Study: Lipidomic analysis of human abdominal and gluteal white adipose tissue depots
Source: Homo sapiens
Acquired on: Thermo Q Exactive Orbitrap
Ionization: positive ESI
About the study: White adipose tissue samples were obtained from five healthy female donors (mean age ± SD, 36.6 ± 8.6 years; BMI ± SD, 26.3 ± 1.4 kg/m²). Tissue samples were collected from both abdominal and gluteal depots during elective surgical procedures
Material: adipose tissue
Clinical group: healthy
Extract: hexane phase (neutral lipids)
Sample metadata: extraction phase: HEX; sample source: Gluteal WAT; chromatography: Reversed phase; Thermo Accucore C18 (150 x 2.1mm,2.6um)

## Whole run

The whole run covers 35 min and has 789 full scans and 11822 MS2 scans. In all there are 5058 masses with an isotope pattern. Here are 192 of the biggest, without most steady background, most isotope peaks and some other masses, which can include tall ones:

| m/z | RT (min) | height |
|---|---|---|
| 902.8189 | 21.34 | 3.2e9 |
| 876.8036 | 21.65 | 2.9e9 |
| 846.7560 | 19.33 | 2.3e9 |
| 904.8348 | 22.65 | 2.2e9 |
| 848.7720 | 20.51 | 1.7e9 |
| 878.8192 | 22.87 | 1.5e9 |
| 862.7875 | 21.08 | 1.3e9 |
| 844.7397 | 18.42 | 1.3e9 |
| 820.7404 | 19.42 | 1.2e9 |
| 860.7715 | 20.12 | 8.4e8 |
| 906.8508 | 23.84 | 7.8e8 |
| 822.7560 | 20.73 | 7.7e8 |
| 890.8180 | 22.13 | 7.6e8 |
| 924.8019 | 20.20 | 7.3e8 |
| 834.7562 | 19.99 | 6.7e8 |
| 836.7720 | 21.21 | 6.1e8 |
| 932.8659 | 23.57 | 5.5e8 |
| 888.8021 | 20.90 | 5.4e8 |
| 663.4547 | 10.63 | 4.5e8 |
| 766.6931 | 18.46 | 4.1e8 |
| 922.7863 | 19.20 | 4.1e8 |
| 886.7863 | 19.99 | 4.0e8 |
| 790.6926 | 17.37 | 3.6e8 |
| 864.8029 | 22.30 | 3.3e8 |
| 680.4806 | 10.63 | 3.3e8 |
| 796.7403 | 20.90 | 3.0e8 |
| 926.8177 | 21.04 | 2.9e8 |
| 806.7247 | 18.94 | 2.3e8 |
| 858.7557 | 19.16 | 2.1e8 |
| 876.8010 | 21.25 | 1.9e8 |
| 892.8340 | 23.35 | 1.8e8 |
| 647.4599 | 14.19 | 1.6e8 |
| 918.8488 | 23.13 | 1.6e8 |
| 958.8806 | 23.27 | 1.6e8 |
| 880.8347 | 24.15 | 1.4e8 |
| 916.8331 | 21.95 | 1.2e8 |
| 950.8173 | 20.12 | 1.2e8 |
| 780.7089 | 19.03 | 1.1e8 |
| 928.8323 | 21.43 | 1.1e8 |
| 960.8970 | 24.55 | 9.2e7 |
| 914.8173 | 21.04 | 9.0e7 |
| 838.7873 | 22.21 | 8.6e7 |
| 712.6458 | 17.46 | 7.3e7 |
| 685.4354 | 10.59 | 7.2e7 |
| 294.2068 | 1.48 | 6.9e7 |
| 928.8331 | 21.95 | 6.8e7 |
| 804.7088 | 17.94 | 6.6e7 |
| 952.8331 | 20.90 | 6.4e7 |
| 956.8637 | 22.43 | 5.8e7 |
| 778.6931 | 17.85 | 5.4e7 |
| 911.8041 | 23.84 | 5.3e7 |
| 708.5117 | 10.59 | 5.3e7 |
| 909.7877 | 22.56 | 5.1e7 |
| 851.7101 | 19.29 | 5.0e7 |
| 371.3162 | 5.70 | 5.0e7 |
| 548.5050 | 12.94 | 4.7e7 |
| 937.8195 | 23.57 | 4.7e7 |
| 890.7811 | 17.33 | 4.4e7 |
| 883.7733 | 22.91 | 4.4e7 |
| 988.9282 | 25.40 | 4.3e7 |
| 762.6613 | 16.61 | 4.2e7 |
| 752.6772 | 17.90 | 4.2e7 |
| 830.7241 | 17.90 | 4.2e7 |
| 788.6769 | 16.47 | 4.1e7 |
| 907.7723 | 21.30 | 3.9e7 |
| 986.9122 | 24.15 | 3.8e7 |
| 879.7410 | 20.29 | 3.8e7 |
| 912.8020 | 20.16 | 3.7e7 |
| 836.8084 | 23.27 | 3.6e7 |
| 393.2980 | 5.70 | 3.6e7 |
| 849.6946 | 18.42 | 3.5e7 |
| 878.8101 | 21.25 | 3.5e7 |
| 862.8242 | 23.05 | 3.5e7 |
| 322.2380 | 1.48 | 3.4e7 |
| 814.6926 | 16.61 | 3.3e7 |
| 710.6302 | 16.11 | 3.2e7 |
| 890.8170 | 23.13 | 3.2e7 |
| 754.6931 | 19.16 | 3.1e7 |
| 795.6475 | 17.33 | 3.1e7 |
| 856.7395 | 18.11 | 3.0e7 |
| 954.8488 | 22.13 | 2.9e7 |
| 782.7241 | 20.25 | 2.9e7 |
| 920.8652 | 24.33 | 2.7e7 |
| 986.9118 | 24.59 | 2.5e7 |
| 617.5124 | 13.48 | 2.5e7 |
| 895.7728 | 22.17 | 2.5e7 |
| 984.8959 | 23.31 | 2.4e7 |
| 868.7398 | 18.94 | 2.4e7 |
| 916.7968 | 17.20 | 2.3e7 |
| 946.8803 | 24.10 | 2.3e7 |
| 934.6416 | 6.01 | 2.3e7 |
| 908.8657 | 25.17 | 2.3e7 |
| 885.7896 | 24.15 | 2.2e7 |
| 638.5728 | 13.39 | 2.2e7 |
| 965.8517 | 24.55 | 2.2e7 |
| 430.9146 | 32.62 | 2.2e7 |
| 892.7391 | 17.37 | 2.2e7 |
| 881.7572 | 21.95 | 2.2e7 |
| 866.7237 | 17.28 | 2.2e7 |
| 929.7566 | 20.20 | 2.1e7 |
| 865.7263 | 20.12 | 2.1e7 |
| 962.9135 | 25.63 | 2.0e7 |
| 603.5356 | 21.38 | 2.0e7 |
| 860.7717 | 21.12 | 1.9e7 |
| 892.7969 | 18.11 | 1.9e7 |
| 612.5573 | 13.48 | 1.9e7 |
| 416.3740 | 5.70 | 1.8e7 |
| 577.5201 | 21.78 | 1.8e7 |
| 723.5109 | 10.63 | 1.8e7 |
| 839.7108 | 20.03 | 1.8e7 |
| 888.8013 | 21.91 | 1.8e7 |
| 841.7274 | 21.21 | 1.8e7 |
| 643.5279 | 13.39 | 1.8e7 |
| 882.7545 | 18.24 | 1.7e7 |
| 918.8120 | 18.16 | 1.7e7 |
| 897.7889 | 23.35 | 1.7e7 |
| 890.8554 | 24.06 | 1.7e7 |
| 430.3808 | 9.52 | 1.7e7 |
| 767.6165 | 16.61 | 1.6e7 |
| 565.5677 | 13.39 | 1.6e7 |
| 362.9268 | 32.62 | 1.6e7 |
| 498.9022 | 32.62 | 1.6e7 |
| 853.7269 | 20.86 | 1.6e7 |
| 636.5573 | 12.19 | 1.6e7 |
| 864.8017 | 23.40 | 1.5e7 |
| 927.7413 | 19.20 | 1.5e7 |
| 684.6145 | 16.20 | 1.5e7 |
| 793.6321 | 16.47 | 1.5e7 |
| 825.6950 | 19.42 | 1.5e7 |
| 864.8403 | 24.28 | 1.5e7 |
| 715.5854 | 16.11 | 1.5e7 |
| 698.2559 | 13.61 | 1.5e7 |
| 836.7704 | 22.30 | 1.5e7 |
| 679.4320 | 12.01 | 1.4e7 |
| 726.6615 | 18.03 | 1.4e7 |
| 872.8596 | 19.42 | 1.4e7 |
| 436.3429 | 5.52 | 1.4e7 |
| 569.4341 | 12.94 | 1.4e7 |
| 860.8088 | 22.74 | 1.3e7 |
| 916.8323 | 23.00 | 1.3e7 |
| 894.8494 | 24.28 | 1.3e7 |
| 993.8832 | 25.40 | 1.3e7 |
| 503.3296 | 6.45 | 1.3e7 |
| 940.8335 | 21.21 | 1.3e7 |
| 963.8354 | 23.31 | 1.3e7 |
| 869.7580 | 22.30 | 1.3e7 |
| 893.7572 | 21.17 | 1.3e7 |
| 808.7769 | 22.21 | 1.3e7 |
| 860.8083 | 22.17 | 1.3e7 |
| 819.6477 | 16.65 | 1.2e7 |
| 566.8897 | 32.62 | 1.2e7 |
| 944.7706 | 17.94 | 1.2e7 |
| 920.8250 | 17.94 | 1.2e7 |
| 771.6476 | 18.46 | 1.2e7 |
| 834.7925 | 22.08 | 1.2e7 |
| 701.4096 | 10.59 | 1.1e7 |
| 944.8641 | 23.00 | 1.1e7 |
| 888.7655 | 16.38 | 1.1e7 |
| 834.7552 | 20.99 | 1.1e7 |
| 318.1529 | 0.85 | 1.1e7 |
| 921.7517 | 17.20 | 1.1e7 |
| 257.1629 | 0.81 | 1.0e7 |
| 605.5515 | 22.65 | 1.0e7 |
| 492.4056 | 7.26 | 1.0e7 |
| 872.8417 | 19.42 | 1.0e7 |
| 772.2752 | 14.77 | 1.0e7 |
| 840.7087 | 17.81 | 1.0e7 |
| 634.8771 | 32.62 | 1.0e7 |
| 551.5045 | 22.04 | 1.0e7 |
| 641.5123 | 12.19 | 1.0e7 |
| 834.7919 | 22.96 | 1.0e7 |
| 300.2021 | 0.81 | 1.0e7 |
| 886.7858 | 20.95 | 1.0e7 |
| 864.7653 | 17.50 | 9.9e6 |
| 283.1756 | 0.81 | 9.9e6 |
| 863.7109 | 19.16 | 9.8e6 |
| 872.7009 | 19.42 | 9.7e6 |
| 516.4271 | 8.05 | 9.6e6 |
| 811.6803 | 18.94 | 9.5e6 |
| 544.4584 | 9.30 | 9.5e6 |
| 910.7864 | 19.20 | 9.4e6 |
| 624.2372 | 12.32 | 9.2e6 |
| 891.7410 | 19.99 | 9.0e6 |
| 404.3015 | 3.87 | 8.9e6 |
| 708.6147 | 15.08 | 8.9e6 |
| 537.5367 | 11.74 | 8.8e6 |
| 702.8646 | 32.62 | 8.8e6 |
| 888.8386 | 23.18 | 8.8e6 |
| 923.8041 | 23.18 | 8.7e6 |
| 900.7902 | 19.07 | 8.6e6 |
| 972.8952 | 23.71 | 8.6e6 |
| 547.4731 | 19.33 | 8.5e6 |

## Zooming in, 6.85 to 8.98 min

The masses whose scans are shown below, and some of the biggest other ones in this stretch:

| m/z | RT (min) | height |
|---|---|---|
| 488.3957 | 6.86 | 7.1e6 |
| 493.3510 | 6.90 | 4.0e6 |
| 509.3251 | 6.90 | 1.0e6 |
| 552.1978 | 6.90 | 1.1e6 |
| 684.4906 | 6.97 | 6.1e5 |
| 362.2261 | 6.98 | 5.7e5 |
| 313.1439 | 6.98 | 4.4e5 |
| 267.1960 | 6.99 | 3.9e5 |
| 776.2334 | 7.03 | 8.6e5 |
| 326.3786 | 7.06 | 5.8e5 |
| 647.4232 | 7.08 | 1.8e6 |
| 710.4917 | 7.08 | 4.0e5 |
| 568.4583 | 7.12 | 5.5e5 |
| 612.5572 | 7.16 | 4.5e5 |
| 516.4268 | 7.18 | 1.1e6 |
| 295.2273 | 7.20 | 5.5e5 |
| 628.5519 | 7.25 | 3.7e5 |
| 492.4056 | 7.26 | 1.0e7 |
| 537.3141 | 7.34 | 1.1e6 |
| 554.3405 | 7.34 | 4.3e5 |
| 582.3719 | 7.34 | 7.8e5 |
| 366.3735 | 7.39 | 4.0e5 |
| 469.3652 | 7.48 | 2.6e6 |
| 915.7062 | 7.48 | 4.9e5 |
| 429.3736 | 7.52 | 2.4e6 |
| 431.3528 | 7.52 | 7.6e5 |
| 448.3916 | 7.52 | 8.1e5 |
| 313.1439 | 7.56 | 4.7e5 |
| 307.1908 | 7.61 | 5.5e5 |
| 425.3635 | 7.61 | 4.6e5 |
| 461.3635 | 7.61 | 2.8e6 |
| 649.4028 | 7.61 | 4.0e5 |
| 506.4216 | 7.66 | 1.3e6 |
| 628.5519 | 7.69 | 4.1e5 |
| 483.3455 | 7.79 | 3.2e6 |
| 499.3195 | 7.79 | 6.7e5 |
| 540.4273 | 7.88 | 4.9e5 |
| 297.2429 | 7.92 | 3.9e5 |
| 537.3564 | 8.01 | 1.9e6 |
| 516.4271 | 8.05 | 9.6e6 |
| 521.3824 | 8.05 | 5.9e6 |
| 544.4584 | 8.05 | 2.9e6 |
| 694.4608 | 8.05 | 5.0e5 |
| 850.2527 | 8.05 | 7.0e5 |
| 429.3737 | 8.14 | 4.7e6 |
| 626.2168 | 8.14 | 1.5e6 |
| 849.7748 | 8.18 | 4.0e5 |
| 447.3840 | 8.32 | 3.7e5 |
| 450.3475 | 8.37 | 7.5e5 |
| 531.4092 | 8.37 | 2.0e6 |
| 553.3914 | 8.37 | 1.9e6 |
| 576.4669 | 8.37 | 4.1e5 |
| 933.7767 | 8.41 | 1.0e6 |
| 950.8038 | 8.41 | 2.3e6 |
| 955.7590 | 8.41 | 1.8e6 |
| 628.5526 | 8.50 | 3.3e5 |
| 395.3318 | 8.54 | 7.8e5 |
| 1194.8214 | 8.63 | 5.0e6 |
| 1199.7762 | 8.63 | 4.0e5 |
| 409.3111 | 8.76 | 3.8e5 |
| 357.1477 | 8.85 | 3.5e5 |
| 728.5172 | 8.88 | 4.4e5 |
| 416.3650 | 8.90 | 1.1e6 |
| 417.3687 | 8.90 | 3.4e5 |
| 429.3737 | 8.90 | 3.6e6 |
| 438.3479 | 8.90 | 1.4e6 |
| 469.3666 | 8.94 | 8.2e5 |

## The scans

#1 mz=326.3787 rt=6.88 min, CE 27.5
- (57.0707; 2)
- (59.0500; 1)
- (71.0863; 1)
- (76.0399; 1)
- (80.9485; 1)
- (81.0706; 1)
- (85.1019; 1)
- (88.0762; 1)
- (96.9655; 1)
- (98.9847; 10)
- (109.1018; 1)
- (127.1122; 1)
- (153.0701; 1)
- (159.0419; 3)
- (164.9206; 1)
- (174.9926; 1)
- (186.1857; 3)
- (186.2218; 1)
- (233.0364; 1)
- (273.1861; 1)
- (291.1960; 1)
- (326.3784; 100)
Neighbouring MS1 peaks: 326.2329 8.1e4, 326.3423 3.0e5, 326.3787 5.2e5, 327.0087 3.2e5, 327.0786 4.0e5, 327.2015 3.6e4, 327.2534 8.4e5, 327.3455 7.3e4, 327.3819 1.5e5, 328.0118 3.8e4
Ion formula probably C22H48N+.

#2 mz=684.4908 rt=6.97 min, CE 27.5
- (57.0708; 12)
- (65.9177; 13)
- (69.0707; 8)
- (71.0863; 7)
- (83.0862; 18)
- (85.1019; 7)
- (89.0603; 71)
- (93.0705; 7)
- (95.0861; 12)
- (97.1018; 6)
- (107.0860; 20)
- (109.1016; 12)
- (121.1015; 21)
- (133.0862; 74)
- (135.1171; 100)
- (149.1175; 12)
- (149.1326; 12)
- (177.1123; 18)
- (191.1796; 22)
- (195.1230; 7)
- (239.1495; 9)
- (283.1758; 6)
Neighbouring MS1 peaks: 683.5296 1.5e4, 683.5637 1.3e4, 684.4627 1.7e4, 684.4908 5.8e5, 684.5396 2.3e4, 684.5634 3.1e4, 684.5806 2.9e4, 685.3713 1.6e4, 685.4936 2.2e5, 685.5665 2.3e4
Likely formula C34H66O12 ([M+NH4]+, ion C34H70NO12+).
Peak formulas, by exact mass:
  57.0708 C4H9+
  69.0707 C5H9+
  71.0863 C5H11+
  83.0862 C6H11+
  85.1019 C6H13+
  89.0603 C4H9O2+
  93.0705 C7H9+
  95.0861 C7H11+
  97.1018 C7H13+
  107.0860 C8H11+
  109.1016 C8H13+
  133.0862 C6H13O3+
  177.1123 C8H17O4+
  191.1796 C14H23+
  195.1230 C8H19O5+
  239.1495 C10H23O6+
  283.1758 C12H27O7+
Candidates for C34H66O12 [M+NH4]+, with the chance of each:
  CC(C)CC(C)(C#CC(C)(CC(C)C)OCCOCCOCCOCCOCCO)OCCOCCOCCOCCOCCO, p=0.35
  other, p=0.65

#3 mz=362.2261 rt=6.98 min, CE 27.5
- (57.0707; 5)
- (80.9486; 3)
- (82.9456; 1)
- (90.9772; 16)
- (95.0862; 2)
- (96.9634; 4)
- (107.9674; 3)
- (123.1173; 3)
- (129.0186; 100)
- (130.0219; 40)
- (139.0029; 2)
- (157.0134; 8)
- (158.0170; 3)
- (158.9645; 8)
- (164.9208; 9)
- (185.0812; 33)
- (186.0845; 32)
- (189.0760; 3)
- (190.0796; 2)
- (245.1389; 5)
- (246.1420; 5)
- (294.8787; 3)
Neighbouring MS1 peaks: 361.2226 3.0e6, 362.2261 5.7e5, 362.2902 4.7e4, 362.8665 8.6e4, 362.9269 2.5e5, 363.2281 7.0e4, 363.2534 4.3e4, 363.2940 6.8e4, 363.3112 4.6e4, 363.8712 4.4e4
Likely Tributyl citrate, CCCCOC(=O)CC(O)(CC(=O)OCCCC)C(=O)OCCCC (C18H32O7, [M+H]+). Likely class: Carboxylic acids and derivatives. The selected precursor is its M+1 isotope peak.

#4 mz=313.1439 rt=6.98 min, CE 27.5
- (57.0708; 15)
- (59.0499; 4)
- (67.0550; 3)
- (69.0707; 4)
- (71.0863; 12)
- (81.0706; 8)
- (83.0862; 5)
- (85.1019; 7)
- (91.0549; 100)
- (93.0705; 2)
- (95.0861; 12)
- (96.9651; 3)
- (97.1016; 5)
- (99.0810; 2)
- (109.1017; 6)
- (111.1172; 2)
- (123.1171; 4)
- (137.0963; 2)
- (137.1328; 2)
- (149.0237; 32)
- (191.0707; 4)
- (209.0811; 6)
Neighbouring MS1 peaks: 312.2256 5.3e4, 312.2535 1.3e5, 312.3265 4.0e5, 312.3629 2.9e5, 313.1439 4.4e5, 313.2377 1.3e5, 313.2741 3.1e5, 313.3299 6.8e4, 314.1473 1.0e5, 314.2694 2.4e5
Likely Benzyl butyl phthalate, CCCCOC(=O)c1ccccc1C(=O)OCc1ccccc1 or a close isomer (C19H20O4, [M+H]+). Likely class: Benzene and substituted derivatives. The spectrum may be mixed.
Peak formulas, by exact mass:
  57.0708 C4H9+
  69.0707 C5H9+
  71.0863 C5H11+
  81.0706 C6H9+
  83.0862 C6H11+
  85.1019 C6H13+
  91.0549 C7H7+
  95.0861 C7H11+
  97.1016 C7H13+
  109.1017 C8H13+
  149.0237 C8H5O3+
  209.0811 C11H13O4+

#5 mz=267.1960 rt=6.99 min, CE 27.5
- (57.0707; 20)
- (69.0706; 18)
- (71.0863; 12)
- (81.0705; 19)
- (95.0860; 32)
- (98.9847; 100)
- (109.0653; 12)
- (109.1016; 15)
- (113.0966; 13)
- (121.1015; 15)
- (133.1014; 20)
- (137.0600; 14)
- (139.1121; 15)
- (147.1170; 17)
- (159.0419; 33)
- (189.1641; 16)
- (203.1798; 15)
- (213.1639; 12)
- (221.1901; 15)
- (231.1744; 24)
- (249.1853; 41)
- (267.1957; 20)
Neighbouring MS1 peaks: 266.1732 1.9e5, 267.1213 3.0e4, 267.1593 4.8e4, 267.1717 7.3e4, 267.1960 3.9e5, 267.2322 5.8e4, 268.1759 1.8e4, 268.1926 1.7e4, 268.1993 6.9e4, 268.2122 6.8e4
Ion formula C16H27O3+; adduct and structure open.
Peak formulas, by exact mass:
  57.0707 C4H9+
  69.0706 C5H9+
  71.0863 C5H11+
  81.0705 C6H9+
  95.0860 C7H11+
  109.0653 C7H9O+
  109.1016 C8H13+
  113.0966 C7H13O+
  133.1014 C10H13+
  137.0600 C8H9O2+
  139.1121 C9H15O+
  147.1170 C11H15+
  189.1641 C14H21+ (loss of C2H6O3)
  203.1798 C15H23+ (loss of CH2O2 + H2O)
  213.1639 C16H21+ (loss of 3 H2O)
  221.1901 C15H25O+ (loss of CH2O2)
  249.1853 C16H25O2+ (loss of H2O)
  267.1957 C16H27O3+ precursor

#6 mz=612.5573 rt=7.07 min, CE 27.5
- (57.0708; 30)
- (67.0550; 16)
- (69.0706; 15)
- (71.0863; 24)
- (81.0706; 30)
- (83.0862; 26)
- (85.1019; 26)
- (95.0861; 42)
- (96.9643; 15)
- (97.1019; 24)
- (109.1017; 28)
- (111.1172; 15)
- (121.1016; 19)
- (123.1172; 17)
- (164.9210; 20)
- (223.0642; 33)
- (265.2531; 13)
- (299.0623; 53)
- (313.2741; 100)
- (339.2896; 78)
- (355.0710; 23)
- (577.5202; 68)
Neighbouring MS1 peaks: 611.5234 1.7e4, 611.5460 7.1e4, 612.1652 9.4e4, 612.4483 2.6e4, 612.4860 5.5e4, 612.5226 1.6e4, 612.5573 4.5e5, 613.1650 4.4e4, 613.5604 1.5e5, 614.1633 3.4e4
Ion formula C37H74NO5+; adduct and structure open. Likely class: Glycerolipids.
Peak formulas, by exact mass:
  57.0708 C4H9+
  67.0550 C5H7+
  69.0706 C5H9+
  71.0863 C5H11+
  81.0706 C6H9+
  83.0862 C6H11+
  85.1019 C6H13+
  95.0861 C7H11+
  97.1019 C7H13+
  109.1017 C8H13+
  111.1172 C8H15+
  265.2531 C18H33O+
  577.5202 C37H69O4+ (loss of H2O + NH3)

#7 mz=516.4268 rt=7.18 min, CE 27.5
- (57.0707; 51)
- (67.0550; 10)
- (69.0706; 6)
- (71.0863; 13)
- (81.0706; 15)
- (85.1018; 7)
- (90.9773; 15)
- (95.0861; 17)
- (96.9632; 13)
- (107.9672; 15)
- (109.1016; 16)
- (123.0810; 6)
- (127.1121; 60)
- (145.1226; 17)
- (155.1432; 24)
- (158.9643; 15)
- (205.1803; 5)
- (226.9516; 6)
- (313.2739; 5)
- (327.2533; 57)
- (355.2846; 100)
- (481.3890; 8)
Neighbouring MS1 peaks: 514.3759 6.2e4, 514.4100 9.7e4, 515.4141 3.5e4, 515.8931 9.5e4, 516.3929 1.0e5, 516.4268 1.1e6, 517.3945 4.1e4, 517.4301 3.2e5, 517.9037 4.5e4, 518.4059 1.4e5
Ion formula C29H58NO6+; adduct and structure open.

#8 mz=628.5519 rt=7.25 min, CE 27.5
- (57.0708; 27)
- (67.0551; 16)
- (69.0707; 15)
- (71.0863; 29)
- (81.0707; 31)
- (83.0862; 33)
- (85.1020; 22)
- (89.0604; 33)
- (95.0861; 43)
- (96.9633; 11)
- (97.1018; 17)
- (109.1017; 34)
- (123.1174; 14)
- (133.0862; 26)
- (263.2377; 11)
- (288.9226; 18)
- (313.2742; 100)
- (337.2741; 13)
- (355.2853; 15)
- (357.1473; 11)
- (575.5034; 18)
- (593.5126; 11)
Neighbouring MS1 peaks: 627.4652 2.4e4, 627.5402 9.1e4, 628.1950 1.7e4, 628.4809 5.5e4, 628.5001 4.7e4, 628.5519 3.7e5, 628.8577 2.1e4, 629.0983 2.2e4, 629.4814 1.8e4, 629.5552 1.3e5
Ion formula probably C37H74NO6+.
Peak formulas, by exact mass:
  57.0708 C4H9+
  67.0551 C5H7+
  69.0707 C5H9+
  71.0863 C5H11+
  81.0707 C6H9+
  83.0862 C6H11+
  85.1020 C6H13+
  95.0861 C7H11+
  97.1018 C7H13+
  109.1017 C8H13+
  263.2377 C18H31O+
  313.2742 C19H37O3+
  355.2853 C21H39O4+

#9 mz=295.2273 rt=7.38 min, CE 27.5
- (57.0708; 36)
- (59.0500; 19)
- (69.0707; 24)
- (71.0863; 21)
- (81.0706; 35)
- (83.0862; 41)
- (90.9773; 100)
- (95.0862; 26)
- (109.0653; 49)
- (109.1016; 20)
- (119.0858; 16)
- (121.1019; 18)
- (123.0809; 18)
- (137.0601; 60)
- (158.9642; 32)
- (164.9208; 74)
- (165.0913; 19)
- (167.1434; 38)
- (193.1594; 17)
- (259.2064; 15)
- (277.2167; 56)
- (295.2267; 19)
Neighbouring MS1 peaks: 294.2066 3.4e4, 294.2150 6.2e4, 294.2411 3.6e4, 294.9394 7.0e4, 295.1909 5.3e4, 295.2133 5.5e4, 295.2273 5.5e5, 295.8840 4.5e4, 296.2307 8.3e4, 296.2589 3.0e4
Ion formula C18H31O3+; adduct and structure open.
Peak formulas, by exact mass:
  57.0708 C4H9+
  59.0500 C3H7O+
  69.0707 C5H9+
  71.0863 C5H11+
  81.0706 C6H9+
  83.0862 C6H11+
  95.0862 C7H11+
  109.0653 C7H9O+
  109.1016 C8H13+
  119.0858 C9H11+
  123.0809 C8H11O+
  137.0601 C8H9O2+
  165.0913 C10H13O2+
  167.1434 C11H19O+
  193.1594 C13H21O+
  259.2064 C18H27O+ (loss of 2 H2O)
  277.2167 C18H29O2+ (loss of H2O)
  295.2267 C18H31O3+ precursor

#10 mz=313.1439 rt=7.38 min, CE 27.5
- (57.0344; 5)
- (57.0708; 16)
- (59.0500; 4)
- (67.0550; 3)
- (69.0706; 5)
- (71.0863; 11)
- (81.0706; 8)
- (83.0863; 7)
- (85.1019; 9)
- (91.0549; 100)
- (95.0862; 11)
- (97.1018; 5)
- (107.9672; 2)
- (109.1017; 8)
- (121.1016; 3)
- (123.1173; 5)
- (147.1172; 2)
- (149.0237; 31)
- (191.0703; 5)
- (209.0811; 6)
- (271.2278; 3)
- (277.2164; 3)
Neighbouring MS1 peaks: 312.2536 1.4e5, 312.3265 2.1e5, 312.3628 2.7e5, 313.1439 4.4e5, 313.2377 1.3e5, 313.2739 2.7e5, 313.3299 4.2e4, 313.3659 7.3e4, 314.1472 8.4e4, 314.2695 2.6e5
Likely Benzyl butyl phthalate, CCCCOC(=O)c1ccccc1C(=O)OCc1ccccc1 or a close isomer (C19H20O4, [M+H]+). Likely class: Benzene and substituted derivatives. The spectrum may be mixed.
Peak formulas, by exact mass:
  57.0344 C3H5O+
  57.0708 C4H9+
  69.0706 C5H9+
  71.0863 C5H11+
  81.0706 C6H9+
  83.0863 C6H11+
  85.1019 C6H13+
  91.0549 C7H7+
  95.0862 C7H11+
  97.1018 C7H13+
  109.1017 C8H13+
  149.0237 C8H5O3+
  191.0703 C11H11O3+
  209.0811 C11H13O4+

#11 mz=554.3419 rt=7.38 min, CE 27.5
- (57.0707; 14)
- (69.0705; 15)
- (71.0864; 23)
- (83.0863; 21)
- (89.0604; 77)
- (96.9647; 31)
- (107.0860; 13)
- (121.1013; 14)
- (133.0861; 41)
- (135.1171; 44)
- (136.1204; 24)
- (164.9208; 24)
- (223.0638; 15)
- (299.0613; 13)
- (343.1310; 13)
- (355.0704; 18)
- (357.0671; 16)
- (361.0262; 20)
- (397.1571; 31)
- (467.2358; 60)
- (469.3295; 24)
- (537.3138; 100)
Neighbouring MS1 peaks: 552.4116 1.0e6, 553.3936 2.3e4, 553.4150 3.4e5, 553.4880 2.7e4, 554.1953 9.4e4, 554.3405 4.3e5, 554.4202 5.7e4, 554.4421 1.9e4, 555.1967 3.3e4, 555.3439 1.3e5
Ion formula probably C33H49NO4P+. This ion alone may not settle the call.

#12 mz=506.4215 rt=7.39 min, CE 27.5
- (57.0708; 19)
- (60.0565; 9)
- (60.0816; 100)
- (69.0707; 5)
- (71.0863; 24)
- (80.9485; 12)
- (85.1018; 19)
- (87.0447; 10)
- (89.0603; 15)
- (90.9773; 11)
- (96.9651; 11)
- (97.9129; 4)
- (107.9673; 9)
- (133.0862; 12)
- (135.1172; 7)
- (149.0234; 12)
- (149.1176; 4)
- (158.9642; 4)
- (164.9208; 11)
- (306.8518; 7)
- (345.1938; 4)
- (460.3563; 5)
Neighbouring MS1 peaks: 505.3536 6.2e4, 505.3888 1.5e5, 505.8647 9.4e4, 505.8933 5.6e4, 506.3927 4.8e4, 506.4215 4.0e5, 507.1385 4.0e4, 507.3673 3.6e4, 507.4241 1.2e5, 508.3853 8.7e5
Ion formula C31H56NO4+; adduct and structure open. A better scan would help confirm this.
Peak formulas, by exact mass:
  57.0708 C4H9+
  69.0707 C5H9+
  71.0863 C5H11+
  85.1018 C6H13+
  87.0447 C4H7O2+
  149.0234 C8H5O3+

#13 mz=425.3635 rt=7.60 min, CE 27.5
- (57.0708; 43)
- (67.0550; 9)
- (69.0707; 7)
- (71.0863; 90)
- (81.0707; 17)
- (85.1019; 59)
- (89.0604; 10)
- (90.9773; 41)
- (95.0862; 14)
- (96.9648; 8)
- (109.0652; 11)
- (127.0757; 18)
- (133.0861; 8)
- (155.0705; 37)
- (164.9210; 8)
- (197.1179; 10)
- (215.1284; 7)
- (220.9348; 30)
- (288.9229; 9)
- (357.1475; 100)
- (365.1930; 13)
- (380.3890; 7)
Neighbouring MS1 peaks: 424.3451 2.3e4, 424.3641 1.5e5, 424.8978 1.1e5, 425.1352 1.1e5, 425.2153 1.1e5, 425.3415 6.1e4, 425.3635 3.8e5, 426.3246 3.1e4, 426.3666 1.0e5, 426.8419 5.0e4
Ion formula C26H49O4+; adduct and structure open. Likely class: Fatty Acyls. The spectrum may be mixed.
Peak formulas, by exact mass:
  57.0708 C4H9+
  67.0550 C5H7+
  69.0707 C5H9+
  71.0863 C5H11+
  81.0707 C6H9+
  85.1019 C6H13+
  95.0862 C7H11+
  109.0652 C7H9O+
  127.0757 C7H11O2+
  155.0705 C8H11O3+
  197.1179 C11H17O3+
  215.1284 C11H19O4+

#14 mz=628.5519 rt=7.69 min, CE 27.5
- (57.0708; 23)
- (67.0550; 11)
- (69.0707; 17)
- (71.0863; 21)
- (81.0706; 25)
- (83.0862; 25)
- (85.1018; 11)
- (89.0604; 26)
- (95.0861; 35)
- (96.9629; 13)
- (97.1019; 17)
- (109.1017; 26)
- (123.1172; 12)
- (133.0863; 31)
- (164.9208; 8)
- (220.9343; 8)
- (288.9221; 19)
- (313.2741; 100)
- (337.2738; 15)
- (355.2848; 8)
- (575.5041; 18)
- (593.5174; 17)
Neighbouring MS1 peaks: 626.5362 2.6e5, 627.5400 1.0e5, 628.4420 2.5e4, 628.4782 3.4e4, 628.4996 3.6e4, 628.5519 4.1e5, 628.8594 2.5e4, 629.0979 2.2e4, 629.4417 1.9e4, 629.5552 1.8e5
Ion formula probably C37H74NO6+.
Peak formulas, by exact mass:
  57.0708 C4H9+
  67.0550 C5H7+
  69.0707 C5H9+
  71.0863 C5H11+
  81.0706 C6H9+
  83.0862 C6H11+
  85.1018 C6H13+
  95.0861 C7H11+
  97.1019 C7H13+
  109.1017 C8H13+
  313.2741 C19H37O3+
  355.2848 C21H39O4+
  575.5041 C37H67O4+ (loss of 2 H2O + NH3)
  593.5174 C37H69O5+ (loss of H2O + NH3)

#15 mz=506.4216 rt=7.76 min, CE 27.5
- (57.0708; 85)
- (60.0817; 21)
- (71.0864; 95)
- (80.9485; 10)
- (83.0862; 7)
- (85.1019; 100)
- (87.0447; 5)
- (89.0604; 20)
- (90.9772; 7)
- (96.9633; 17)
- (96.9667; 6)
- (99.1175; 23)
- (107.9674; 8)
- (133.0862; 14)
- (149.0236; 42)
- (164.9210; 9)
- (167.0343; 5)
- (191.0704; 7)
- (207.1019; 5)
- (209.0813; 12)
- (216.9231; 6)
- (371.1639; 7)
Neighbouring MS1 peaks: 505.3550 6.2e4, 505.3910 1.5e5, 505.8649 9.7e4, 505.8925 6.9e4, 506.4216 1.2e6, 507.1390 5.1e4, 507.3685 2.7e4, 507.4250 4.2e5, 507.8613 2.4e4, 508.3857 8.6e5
Ion formula C31H56NO4+; adduct and structure open. A better scan would help confirm this.
Peak formulas, by exact mass:
  57.0708 C4H9+
  71.0864 C5H11+
  83.0862 C6H11+
  85.1019 C6H13+
  87.0447 C4H7O2+
  99.1175 C7H15+
  149.0236 C8H5O3+
  167.0343 C8H7O4+
  191.0704 C11H11O3+
  207.1019 C12H15O3+
  209.0813 C11H13O4+

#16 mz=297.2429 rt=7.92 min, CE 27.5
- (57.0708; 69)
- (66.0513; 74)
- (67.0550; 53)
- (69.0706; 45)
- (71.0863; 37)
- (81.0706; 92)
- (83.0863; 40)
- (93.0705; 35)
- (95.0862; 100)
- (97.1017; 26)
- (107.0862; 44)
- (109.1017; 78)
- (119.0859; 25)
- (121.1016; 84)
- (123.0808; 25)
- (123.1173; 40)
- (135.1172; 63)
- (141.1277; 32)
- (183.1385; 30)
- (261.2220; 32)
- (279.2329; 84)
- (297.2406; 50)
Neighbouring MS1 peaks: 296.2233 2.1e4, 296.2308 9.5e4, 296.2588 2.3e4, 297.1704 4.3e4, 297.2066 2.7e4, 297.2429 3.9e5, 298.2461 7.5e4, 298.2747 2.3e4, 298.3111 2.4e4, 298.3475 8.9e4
Precursor loses H2O to 279.2329, 2 H2O to 261.2220. Low-mass fragments fit 141.1277 C9H17O+, 123.0808 C8H11O+, 109.1017 C8H13+, 107.0862 C8H11+, 97.1017 C7H13+, 95.0862 C7H11+, 93.0705 C7H9+, 83.0863 C6H11+, 81.0706 C6H9+, 71.0863 C5H11+, 69.0706 C5H9+, 67.0550 C5H7+. No formula scored well. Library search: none.

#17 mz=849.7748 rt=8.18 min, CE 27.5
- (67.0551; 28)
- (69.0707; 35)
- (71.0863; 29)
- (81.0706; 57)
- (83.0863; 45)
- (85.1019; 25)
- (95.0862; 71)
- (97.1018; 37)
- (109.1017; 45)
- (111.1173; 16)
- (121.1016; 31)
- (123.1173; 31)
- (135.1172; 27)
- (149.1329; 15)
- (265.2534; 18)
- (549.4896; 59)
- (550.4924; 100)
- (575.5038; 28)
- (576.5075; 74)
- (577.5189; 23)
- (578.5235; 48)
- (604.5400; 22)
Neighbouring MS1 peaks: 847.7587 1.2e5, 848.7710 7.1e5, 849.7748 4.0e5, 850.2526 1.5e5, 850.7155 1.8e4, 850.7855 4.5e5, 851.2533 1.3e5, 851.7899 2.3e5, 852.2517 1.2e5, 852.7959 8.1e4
Ion formula C53H102NO6+; adduct and structure open. Likely class: Glycerolipids. The selected precursor is its M+1 isotope peak.

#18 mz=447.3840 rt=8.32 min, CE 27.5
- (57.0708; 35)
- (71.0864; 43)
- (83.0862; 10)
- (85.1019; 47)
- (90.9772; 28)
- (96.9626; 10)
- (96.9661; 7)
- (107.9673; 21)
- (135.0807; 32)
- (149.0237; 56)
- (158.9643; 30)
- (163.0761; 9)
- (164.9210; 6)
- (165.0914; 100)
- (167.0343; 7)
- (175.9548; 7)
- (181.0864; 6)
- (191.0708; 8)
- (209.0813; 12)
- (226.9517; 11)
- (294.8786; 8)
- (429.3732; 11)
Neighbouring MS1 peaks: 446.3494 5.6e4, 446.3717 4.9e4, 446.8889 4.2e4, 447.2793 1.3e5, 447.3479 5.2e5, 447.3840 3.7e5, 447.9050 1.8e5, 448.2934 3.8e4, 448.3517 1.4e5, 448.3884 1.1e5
Likely formula C29H50O3 ([M+H]+, ion C29H51O3+). The spectrum may be mixed.
Peak formulas, by exact mass:
  57.0708 C4H9+
  71.0864 C5H11+
  83.0862 C6H11+
  85.1019 C6H13+
  135.0807 C9H11O+
  163.0761 C10H11O2+
  165.0914 C10H13O2+
  181.0864 C10H13O3+
  429.3732 C29H49O2+ (loss of H2O)

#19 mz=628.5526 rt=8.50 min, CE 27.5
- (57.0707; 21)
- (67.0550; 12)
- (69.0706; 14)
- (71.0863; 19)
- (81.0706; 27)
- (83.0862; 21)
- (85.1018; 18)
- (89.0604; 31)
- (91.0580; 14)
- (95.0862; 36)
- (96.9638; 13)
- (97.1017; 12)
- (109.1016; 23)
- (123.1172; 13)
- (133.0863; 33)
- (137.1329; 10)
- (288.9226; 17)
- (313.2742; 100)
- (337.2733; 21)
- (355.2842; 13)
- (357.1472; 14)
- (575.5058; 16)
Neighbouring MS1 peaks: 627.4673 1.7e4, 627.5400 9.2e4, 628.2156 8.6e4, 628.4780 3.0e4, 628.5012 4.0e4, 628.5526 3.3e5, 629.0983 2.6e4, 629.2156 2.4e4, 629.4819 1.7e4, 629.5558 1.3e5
Ion formula probably C37H74NO6+.
Peak formulas, by exact mass:
  57.0707 C4H9+
  67.0550 C5H7+
  69.0706 C5H9+
  71.0863 C5H11+
  81.0706 C6H9+
  83.0862 C6H11+
  85.1018 C6H13+
  95.0862 C7H11+
  97.1017 C7H13+
  109.1016 C8H13+
  313.2742 C19H37O3+
  575.5058 C37H67O4+ (loss of 2 H2O + NH3)

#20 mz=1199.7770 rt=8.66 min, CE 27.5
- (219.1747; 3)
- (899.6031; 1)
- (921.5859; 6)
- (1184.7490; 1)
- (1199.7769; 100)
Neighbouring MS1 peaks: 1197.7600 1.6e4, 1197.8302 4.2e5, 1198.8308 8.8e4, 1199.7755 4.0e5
Ion formula probably C73H108NaO12+.

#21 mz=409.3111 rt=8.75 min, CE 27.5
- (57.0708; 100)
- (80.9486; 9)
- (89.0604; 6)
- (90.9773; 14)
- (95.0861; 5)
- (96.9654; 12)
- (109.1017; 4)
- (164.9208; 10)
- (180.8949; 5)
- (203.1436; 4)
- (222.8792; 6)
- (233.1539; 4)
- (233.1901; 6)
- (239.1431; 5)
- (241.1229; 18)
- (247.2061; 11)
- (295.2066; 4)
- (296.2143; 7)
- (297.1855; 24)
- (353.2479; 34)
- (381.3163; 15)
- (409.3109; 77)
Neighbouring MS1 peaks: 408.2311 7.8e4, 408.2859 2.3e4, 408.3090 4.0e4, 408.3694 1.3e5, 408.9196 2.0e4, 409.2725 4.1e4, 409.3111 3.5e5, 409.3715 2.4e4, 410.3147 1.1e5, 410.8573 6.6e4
[M+H]+ of C28H40O2; a weak lead is CC(C)(C)C1=CC(=C2C=C(C(C)(C)C)C(=O)C(C(C)(C)C)=C2)C=C(C(C)(C)C)C1=O or something close to it.
Peak formulas, by exact mass:
  57.0708 C4H9+
  95.0861 C7H11+
  109.1017 C8H13+
  233.1901 C16H25O+
  241.1229 C16H17O2+
  247.2061 C17H27O+
  297.1855 C20H25O2+
  381.3163 C27H41O+ (loss of CO)
  409.3109 C28H41O2+ precursor
Candidates for C28H40O2 [M+H]+, with the chance of each:
  CC(C)(C)C1=CC(=C2C=C(C(C)(C)C)C(=O)C(C(C)(C)C)=C2)C=C(C(C)(C)C)C1=O, p=0.39
  CC(C)(C)C1=CC(=C2C=C(C(C)(C)C)C=C(C(C)(C)C)C2=O)C(=O)C(C(C)(C)C)=C1, p=0.07
  CC(C)(C)C1=CC(=C2C=C(C(C)(C)C)C(=O)C(C(C)(C)C)=C2)C(=O)C(C(C)(C)C)=C1, p=0.04
  other, p=0.50

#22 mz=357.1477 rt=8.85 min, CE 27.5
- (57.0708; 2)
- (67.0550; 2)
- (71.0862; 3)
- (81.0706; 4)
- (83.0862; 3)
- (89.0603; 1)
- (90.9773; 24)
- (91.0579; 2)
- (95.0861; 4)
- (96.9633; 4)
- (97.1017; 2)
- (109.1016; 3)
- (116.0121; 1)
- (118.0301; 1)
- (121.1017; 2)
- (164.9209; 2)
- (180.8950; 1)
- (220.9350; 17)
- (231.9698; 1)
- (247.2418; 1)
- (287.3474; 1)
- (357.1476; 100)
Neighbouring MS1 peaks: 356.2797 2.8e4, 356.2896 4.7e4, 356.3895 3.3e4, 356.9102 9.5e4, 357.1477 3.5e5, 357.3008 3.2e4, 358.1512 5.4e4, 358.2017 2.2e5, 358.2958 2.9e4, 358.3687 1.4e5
Low-mass fragments fit 109.1016 C8H13+, 97.1017 C7H13+, 95.0861 C7H11+, 89.0603 C4H9O2+, 83.0862 C6H11+, 81.0706 C6H9+, 71.0862 C5H11+, 67.0550 C5H7+. No formula scored well. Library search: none.

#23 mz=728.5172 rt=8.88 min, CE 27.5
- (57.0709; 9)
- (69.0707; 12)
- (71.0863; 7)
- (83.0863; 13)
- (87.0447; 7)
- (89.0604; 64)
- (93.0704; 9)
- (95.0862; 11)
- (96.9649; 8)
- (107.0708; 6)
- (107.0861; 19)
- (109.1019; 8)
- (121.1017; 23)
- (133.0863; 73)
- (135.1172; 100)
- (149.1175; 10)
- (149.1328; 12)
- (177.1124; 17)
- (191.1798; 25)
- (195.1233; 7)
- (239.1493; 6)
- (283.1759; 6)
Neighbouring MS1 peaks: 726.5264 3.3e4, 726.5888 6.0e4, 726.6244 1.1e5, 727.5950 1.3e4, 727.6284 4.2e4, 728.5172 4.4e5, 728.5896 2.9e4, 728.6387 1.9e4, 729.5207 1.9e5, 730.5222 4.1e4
Ion formula probably C36H74NO13+. This spectrum alone may not be enough to confirm it.
Peak formulas, by exact mass:
  57.0709 C4H9+
  69.0707 C5H9+
  71.0863 C5H11+
  83.0863 C6H11+
  87.0447 C4H7O2+
  89.0604 C4H9O2+
  93.0704 C7H9+
  95.0862 C7H11+
  107.0708 C4H11O3+
  107.0861 C8H11+
  109.1019 C8H13+
  133.0863 C6H13O3+
  177.1124 C8H17O4+
  191.1798 C14H23+
  195.1233 C8H19O5+
  239.1493 C10H23O6+
  283.1759 C12H27O7+
Candidates for C36H70O13 [M+NH4]+, with the chance of each:
  CCCCCCCCCC(=O)OCCOCCOCCOCCOCCOCCOCCOCCOCCOCCOC(=O)CCCCC, p=0.12
  CCCCC(CC)C(=O)OCCOCCOCCOCCOCCOCCOCCOCCOCCOCCOC(=O)C(CC)CCCC, p=0.08
  CCCCCCCC(=O)OCCOCCOCCOCCOCCOCCOCCOCCOCCOCCOC(=O)C(CC)CCCC, p=0.04
  other, p=0.76

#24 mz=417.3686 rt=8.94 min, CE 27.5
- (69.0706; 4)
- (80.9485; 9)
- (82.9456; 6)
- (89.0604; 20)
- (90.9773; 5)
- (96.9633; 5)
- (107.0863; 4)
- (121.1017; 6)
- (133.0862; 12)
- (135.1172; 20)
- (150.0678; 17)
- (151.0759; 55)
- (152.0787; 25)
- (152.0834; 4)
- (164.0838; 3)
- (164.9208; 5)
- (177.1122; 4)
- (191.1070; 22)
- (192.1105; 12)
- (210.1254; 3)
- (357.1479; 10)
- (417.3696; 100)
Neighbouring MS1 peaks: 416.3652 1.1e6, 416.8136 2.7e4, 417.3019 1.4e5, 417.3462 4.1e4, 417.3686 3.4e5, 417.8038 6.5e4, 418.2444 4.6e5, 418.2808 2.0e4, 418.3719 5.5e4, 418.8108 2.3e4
Low-mass fragments fit 133.0862 C6H13O3+, 107.0863 C8H11+, 89.0604 C4H9O2+, 69.0706 C5H9+. No formula scored well. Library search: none.

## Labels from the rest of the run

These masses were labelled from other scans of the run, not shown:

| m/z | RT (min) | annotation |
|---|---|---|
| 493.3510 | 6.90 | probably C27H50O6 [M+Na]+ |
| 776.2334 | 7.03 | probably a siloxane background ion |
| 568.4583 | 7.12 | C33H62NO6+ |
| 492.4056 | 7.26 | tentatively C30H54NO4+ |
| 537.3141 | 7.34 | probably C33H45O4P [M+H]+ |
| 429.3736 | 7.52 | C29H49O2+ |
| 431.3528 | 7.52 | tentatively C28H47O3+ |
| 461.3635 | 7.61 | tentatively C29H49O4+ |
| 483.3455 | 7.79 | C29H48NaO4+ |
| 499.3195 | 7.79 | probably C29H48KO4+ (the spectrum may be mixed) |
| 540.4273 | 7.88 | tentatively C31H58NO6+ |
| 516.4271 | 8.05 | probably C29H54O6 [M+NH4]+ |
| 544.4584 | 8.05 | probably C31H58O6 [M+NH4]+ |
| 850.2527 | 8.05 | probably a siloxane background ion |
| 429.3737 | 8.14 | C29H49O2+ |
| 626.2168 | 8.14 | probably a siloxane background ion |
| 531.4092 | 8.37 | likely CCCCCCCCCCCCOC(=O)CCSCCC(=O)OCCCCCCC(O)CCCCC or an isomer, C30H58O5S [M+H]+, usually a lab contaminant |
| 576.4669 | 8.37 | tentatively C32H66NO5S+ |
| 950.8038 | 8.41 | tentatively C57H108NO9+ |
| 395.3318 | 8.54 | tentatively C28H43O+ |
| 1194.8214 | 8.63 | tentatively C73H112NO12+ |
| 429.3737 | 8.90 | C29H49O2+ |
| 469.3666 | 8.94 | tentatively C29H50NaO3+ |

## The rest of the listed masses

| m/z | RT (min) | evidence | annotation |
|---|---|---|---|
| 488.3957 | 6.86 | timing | probably [M+NH4]+ of the molecule that gives 493.3510 (C27H50O6) |
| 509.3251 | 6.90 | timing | probably [M+K]+ of the molecule that gives 493.3510 (C27H50O6) |
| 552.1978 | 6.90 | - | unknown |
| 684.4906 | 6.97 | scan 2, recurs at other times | probably C34H66O12 [M+NH4]+ (perhaps background, or a peak's tail) |
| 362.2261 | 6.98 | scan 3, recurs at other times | perhaps an isotope peak of C18H33O7+ (perhaps background, or a peak's tail) |
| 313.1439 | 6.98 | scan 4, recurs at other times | likely Benzyl butyl phthalate or an isomer, C19H20O4 [M+H]+ (the spectrum may be mixed), usually a lab contaminant (perhaps background, or a peak's tail) |
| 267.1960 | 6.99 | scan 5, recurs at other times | C16H27O3+ (perhaps background, or a peak's tail) |
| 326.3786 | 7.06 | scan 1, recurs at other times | tentatively C22H48N+ (perhaps background, or a peak's tail) |
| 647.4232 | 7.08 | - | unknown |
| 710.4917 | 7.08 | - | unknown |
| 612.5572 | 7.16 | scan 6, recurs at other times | C37H74NO5+ (perhaps background, or a peak's tail) |
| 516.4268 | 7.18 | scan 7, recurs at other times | probably C29H58NO6+ (perhaps background, or a peak's tail) |
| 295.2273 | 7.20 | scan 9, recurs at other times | C18H31O3+ (perhaps background, or a peak's tail) |
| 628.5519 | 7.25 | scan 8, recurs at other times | tentatively C37H74NO6+ (perhaps background, or a peak's tail) |
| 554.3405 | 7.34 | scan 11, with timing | probably [M+NH4]+ of the molecule that gives 537.3141 (C33H45O4P) |
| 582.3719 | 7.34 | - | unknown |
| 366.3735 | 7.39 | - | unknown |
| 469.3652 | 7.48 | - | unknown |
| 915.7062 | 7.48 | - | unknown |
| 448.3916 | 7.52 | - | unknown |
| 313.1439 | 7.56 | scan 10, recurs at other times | likely Benzyl butyl phthalate or an isomer, C19H20O4 [M+H]+ (the spectrum may be mixed), usually a lab contaminant (perhaps background, or a peak's tail) |
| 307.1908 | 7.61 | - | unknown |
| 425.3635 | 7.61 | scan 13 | C26H49O4+ (the spectrum may be mixed) |
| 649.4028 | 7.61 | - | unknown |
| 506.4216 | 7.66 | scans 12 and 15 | probably C31H56NO4+ |
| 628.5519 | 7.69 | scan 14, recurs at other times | tentatively C37H74NO6+ (perhaps background, or a peak's tail) |
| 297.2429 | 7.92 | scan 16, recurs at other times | unknown (perhaps background, or a peak's tail) |
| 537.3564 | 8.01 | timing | probably [M+K]+ of the molecule that gives 516.4271 (C29H54O6) |
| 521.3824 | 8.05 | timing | probably [M+Na]+ of the molecule that gives 516.4271 (C29H54O6) |
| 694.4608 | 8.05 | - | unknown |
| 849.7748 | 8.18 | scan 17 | perhaps an isotope peak of C53H102NO6+ |
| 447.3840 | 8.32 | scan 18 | probably C29H50O3 [M+H]+ (the spectrum may be mixed) |
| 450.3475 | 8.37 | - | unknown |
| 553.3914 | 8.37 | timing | probably [M+Na]+ of the molecule that gives 531.4092 (likely CCCCCCCCCCCCOC(=O)CCSCCC(=O)OCCCCCCC(O)CCCCC or an isomer), usually a lab contaminant |
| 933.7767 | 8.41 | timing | probably [M+H]+ of the molecule that gives 950.8038 (tentatively C57H104O9) |
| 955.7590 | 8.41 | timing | probably [M+Na]+ of the molecule that gives 950.8038 (tentatively C57H104O9) |
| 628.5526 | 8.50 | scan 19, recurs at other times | tentatively C37H74NO6+ (perhaps background, or a peak's tail) |
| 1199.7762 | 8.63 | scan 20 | tentatively C73H108NaO12+ |
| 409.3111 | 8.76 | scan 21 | tentatively CC(C)(C)C1=CC(=C2C=C(C(C)(C)C)C(=O)C(C(C)(C)C)=C2)C=C(C(C)(C)C)C1=O or an isomer, C28H40O2 [M+H]+, usually a lab contaminant |
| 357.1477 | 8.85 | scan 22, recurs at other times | unknown (perhaps background, or a peak's tail) |
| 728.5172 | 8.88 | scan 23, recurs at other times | tentatively C36H74NO13+ (perhaps background, or a peak's tail) |
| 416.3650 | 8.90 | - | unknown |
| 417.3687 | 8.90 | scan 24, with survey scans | probably an isotope peak of 416.3650 |
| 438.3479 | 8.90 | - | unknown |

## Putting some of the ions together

- At 6.90 min, 3 masses probably come from one molecule, C27H50O6: 493.3510 [M+Na]+, 488.3957 [M+NH4]+ and 509.3251 [M+K]+.
- At 7.34 min, 2 masses probably come from one molecule, C33H45O4P: 537.3141 [M+H]+ and 554.3405 [M+NH4]+.
- At 8.05 min, 3 masses probably come from one molecule, C29H54O6: 516.4271 [M+NH4]+, 521.3824 [M+Na]+ and 537.3564 [M+K]+.
- At 8.37 min, 2 masses probably come from one molecule, likely CCCCCCCCCCCCOC(=O)CCSCCC(=O)OCCCCCCC(O)CCCCC or an isomer (C30H58O5S), usually a lab contaminant: 531.4092 [M+H]+ and 553.3914 [M+Na]+.
- At 8.41 min, 3 masses probably come from one molecule, C57H104O9: 950.8038 [M+NH4]+, 933.7767 [M+H]+ and 955.7590 [M+Na]+.